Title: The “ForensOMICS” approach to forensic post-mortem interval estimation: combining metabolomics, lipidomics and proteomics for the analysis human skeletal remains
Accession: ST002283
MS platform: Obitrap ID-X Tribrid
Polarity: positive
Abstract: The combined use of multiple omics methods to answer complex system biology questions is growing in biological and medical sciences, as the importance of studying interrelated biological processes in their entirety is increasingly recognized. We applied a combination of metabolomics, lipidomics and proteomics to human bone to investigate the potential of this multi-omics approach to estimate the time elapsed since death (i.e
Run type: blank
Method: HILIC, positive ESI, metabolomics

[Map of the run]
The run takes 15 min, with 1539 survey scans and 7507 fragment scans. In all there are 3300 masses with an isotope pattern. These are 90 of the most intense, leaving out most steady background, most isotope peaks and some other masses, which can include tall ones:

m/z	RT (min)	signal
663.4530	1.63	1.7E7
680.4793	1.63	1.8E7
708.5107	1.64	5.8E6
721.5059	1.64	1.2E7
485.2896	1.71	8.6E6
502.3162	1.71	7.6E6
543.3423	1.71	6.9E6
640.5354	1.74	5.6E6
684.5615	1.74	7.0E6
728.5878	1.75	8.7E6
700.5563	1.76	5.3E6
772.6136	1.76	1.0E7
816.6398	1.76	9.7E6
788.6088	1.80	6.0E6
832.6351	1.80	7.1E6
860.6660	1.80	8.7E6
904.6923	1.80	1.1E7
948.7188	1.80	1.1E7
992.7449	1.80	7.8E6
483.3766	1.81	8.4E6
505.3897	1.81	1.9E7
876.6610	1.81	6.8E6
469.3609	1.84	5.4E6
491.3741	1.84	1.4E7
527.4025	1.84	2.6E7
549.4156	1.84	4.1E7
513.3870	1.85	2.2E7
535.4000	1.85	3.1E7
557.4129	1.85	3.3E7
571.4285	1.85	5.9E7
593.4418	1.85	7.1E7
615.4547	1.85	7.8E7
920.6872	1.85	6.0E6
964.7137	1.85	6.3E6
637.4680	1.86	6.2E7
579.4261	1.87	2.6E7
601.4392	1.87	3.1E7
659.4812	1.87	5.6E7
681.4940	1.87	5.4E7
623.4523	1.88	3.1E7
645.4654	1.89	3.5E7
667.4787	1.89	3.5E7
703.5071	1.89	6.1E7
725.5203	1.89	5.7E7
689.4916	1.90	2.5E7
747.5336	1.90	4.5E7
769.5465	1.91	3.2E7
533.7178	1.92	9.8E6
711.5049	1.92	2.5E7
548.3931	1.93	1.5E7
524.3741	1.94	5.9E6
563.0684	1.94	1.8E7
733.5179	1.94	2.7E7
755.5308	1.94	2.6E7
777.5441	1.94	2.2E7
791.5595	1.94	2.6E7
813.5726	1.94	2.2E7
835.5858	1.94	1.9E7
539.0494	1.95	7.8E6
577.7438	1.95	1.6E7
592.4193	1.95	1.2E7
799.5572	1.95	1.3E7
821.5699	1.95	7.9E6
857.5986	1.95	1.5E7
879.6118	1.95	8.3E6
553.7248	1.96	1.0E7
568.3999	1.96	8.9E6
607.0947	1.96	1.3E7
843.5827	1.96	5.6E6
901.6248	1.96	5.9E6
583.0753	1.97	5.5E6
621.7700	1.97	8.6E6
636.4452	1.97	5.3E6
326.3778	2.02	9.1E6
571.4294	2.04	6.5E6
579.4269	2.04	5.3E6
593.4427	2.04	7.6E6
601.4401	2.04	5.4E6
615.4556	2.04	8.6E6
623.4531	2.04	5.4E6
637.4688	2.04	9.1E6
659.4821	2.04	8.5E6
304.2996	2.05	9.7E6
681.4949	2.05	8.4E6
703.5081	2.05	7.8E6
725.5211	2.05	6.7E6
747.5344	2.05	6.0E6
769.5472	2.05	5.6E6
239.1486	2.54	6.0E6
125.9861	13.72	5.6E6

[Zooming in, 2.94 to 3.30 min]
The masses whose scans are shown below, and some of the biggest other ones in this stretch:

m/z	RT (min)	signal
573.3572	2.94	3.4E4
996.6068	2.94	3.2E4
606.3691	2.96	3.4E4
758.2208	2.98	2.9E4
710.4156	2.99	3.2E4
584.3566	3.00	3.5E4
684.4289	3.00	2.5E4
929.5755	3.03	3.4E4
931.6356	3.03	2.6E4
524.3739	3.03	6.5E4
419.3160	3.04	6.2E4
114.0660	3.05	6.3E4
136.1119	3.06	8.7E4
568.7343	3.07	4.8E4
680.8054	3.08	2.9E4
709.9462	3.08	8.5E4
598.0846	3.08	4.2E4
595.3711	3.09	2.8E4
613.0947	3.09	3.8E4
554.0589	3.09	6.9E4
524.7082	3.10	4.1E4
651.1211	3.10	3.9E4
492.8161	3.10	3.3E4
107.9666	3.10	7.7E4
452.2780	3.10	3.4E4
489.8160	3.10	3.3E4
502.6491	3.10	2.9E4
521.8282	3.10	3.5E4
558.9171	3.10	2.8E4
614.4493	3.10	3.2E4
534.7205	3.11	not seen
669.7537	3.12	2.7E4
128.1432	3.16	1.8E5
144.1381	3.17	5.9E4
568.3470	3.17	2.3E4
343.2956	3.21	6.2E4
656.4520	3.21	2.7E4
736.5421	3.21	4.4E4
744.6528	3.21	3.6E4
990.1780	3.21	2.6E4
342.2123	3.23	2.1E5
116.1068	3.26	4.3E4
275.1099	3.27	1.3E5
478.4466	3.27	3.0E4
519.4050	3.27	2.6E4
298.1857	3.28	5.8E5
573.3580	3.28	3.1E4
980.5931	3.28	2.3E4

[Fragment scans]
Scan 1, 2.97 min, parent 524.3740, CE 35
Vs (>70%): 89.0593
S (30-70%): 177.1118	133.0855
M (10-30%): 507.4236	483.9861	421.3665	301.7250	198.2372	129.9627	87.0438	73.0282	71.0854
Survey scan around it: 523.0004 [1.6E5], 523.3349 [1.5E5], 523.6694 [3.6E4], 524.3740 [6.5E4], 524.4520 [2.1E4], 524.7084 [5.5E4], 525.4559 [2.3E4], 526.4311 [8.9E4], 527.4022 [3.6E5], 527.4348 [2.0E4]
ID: Composition C26H55NO7P+; not identified further. Class: Glycerophospholipids. This scan alone may not settle the call. The spectrum may be mixed.
Peaks:
- 71.0854 = C5H11+
- 73.0282 = C3H5O2+
- 87.0438 = C4H7O2+

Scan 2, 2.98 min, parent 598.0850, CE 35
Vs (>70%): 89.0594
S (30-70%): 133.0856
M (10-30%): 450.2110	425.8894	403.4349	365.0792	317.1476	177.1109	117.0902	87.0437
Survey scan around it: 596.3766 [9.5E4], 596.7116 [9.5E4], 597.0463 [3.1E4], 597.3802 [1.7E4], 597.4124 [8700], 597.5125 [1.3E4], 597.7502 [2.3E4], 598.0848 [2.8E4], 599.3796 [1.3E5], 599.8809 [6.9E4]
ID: No formula scored well. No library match. The spectrum may be mixed.

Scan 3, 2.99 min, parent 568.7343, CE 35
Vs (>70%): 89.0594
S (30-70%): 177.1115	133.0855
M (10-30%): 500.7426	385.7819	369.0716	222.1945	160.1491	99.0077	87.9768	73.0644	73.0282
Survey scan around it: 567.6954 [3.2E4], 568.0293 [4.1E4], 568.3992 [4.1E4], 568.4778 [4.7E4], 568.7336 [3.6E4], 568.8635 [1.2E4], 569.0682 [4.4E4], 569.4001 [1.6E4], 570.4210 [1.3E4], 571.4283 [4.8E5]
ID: No formula scored well. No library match. The spectrum may be mixed.

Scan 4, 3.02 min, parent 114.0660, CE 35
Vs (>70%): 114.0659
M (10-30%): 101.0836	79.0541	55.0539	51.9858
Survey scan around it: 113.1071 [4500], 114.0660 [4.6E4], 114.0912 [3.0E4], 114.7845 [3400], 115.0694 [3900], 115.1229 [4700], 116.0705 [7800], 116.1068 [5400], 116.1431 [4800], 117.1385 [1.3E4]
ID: Best ion formula, uncertain: C4H8N3O+. May be an in-source fragment.

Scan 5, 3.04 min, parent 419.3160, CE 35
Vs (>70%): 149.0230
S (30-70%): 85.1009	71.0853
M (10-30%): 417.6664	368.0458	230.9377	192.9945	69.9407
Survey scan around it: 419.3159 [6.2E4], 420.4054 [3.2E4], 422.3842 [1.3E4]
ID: Likely Diisononyl phthalate, CC(C)CCCCCCOC(=O)c1ccccc1C(=O)OCCCCCCC(C)C or a close isomer (C26H42O4, [M+H]+). Class: Benzene and substituted derivatives.
Ranked candidates for C26H42O4 [M+H]+:
- Diisononyl phthalate, CC(C)CCCCCCOC(=O)c1ccccc1C(=O)OCCCCCCC(C)C: 20%
- Bis(3,5,5-trimethylhexyl) phthalate, CC(CCOC(=O)c1ccccc1C(=O)OCCC(C)CC(C)(C)C)CC(C)(C)C: 9%
- bis(2,4-dimethylheptyl) benzene-1,2-dicarboxylate, CCCC(C)CC(C)COC(=O)c1ccccc1C(=O)OCC(C)CC(C)CCC: 5%
- Dinonyl phthalate, CCCCCCCCCOC(=O)c1ccccc1C(=O)OCCCCCCCCC: 4%
- not listed: 62%
Peaks:
- 71.0853 = C5H11+
- 85.1009 = C6H13+
- 149.0230 = C8H5O3+

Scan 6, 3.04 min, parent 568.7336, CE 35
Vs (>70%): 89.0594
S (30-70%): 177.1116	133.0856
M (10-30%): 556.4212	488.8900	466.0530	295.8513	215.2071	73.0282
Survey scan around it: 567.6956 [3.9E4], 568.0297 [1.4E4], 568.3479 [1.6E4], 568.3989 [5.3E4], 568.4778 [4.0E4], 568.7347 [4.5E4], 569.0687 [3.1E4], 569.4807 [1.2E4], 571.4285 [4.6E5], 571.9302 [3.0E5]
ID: No formula scored well. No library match. The spectrum may be mixed.

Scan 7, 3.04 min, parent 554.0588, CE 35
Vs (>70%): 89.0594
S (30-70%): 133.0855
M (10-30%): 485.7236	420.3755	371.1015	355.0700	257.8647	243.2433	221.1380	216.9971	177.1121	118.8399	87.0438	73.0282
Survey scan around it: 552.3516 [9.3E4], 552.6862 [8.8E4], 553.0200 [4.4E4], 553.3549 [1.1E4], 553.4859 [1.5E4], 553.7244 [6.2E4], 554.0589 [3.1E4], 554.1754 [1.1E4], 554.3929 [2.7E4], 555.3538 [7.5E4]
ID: No formula scored well. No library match. The spectrum may be mixed.

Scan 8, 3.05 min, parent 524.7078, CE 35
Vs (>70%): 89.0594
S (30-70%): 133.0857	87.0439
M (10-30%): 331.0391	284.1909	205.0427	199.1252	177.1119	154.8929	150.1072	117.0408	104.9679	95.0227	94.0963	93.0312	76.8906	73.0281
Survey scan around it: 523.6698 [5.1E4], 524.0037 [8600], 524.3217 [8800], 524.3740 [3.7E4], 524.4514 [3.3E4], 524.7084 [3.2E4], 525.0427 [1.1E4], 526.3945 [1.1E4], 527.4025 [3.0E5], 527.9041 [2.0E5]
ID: No formula scored well. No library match. The spectrum may be mixed.

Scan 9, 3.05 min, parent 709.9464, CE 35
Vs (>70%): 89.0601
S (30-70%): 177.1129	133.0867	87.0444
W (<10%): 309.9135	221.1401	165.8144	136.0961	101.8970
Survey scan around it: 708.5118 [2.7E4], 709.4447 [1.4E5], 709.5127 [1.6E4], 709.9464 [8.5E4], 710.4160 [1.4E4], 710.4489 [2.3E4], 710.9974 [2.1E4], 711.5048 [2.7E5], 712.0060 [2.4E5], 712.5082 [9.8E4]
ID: No formula scored well. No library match. The spectrum may be mixed.

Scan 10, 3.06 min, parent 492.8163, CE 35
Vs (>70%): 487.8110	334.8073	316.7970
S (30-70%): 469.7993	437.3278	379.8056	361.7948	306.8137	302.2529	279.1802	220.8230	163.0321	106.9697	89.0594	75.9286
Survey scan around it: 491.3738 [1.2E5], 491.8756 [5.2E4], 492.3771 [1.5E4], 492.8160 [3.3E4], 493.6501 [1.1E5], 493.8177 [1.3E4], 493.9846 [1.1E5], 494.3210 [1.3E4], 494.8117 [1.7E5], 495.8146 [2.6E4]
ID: Reads as inorganic or metal-containing ion.

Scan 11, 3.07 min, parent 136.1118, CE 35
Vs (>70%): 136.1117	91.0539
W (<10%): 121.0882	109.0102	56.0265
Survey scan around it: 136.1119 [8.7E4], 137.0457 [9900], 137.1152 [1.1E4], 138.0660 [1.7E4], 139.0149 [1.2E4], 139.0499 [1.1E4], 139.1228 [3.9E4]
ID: Composition C9H14N+; not identified further.
Peaks:
- 91.0539 = C7H7+ (loss of C2H7N)
- 136.1117 = precursor

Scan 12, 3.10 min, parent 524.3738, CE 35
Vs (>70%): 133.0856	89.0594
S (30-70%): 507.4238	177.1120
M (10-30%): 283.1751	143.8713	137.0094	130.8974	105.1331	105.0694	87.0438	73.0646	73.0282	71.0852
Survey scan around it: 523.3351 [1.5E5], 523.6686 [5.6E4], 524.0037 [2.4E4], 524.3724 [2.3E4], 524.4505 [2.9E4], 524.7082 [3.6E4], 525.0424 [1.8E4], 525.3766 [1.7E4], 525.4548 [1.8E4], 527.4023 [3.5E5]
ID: No formula scored well. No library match. The spectrum may be mixed.

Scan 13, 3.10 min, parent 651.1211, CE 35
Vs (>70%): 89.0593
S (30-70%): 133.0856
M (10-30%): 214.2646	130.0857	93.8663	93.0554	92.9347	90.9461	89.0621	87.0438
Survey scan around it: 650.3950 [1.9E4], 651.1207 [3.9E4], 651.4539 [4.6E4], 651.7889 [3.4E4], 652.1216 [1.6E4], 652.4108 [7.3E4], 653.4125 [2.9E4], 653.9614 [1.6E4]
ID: No formula scored well. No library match. The spectrum may be mixed.

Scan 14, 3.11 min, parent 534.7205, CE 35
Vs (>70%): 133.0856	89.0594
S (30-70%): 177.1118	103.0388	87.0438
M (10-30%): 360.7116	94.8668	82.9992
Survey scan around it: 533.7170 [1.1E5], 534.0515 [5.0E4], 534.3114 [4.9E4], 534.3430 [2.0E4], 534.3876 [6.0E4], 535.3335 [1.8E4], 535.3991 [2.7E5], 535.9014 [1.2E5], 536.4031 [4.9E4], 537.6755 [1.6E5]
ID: No formula scored well. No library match.

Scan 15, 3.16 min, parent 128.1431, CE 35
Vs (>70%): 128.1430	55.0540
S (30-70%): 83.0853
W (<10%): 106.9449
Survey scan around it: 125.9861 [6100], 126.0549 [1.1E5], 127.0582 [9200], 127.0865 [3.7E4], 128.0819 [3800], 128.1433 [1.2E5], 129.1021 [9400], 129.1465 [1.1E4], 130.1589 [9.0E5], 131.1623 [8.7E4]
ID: Composition C8H18N+; not identified further. Class: Organonitrogen compounds.
Peaks:
- 55.0540 = C4H7+ (loss of C4H11N)
- 83.0853 = C6H11+ (loss of C2H7N)
- 128.1430 = precursor

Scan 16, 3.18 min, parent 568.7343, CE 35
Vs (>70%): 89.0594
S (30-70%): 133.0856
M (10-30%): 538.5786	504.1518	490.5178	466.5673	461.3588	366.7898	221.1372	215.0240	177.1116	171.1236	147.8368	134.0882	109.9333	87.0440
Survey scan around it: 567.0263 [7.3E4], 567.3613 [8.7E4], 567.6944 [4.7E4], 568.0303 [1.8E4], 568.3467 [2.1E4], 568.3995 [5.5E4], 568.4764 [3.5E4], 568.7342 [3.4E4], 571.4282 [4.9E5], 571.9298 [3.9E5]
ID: No formula scored well. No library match. The spectrum may be mixed.

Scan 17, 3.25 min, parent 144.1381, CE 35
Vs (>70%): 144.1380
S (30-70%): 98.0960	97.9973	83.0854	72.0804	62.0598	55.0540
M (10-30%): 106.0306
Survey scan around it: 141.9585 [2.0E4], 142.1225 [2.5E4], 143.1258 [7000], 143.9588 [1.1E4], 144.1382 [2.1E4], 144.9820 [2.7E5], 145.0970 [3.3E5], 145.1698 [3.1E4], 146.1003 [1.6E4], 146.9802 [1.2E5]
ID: Tentatively 2-(cyclohexylamino)ethanol, OCCNC1CCCCC1 (C8H17NO, [M+H]+).
Ranked candidates for C8H17NO [M+H]+:
- 2-(cyclohexylamino)ethanol, OCCNC1CCCCC1: 53%
- not listed: 47%
Peaks:
- 55.0540 = C4H7+ (loss of C4H11NO)
- 62.0598 = C2H8NO+ (loss of C6H10)
- 72.0804 = C4H10N+ (loss of C4H8O)
- 83.0854 = C6H11+ (loss of C2H7NO)
- 98.0960 = C6H12N+ (loss of C2H6O)
- 144.1380 = precursor

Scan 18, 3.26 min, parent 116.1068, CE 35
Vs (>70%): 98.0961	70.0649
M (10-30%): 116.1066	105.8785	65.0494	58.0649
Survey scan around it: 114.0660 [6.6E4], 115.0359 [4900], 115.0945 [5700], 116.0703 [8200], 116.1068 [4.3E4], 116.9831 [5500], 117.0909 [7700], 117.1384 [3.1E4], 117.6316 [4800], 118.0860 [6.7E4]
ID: Composition C6H14NO+; not identified further.
Peaks:
- 58.0649 = C3H8N+ (loss of C3H6O)
- 70.0649 = C4H8N+ (loss of C2H6O)
- 98.0961 = C6H12N+ (loss of H2O)
- 116.1066 = precursor

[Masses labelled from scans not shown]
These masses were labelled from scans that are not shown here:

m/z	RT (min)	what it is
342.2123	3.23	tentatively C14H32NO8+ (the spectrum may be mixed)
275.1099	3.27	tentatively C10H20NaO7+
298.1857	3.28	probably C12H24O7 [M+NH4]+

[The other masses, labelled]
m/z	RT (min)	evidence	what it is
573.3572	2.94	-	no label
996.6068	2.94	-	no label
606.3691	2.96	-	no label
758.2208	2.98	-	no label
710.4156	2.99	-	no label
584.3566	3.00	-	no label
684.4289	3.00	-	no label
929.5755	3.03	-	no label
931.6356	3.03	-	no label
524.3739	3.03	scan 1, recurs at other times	probably C26H55NO7P+ (the spectrum may be mixed) (perhaps background, or a peak's tail)
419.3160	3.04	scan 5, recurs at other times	likely Diisononyl phthalate or an isomer, C26H42O4 [M+H]+, usually a lab contaminant (perhaps background, or a peak's tail)
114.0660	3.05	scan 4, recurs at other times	tentatively C4H8N3O+ (perhaps background, or a peak's tail)
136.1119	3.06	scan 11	C9H14N+
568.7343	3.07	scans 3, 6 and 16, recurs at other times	no label (perhaps background, or a peak's tail)
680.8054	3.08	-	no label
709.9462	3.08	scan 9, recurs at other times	no label (perhaps background, or a peak's tail)
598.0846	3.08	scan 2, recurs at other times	no label (perhaps background, or a peak's tail)
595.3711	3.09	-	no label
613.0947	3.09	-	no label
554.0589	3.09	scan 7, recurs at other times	no label (perhaps background, or a peak's tail)
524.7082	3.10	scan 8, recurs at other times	no label (perhaps background, or a peak's tail)
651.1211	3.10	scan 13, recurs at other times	no label (perhaps background, or a peak's tail)
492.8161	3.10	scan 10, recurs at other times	probably an inorganic or metal-containing ion (perhaps background, or a peak's tail)
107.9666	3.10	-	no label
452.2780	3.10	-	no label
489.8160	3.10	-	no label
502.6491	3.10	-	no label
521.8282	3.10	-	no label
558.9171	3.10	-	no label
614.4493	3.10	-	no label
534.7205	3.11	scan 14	no label
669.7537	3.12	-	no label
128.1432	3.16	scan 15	C8H18N+
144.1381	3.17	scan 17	tentatively 2-(cyclohexylamino)ethanol, C8H17NO [M+H]+, usually a lab contaminant
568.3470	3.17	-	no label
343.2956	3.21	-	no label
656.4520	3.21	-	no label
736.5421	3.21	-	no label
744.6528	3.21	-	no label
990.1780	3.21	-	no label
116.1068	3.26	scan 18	C6H14NO+
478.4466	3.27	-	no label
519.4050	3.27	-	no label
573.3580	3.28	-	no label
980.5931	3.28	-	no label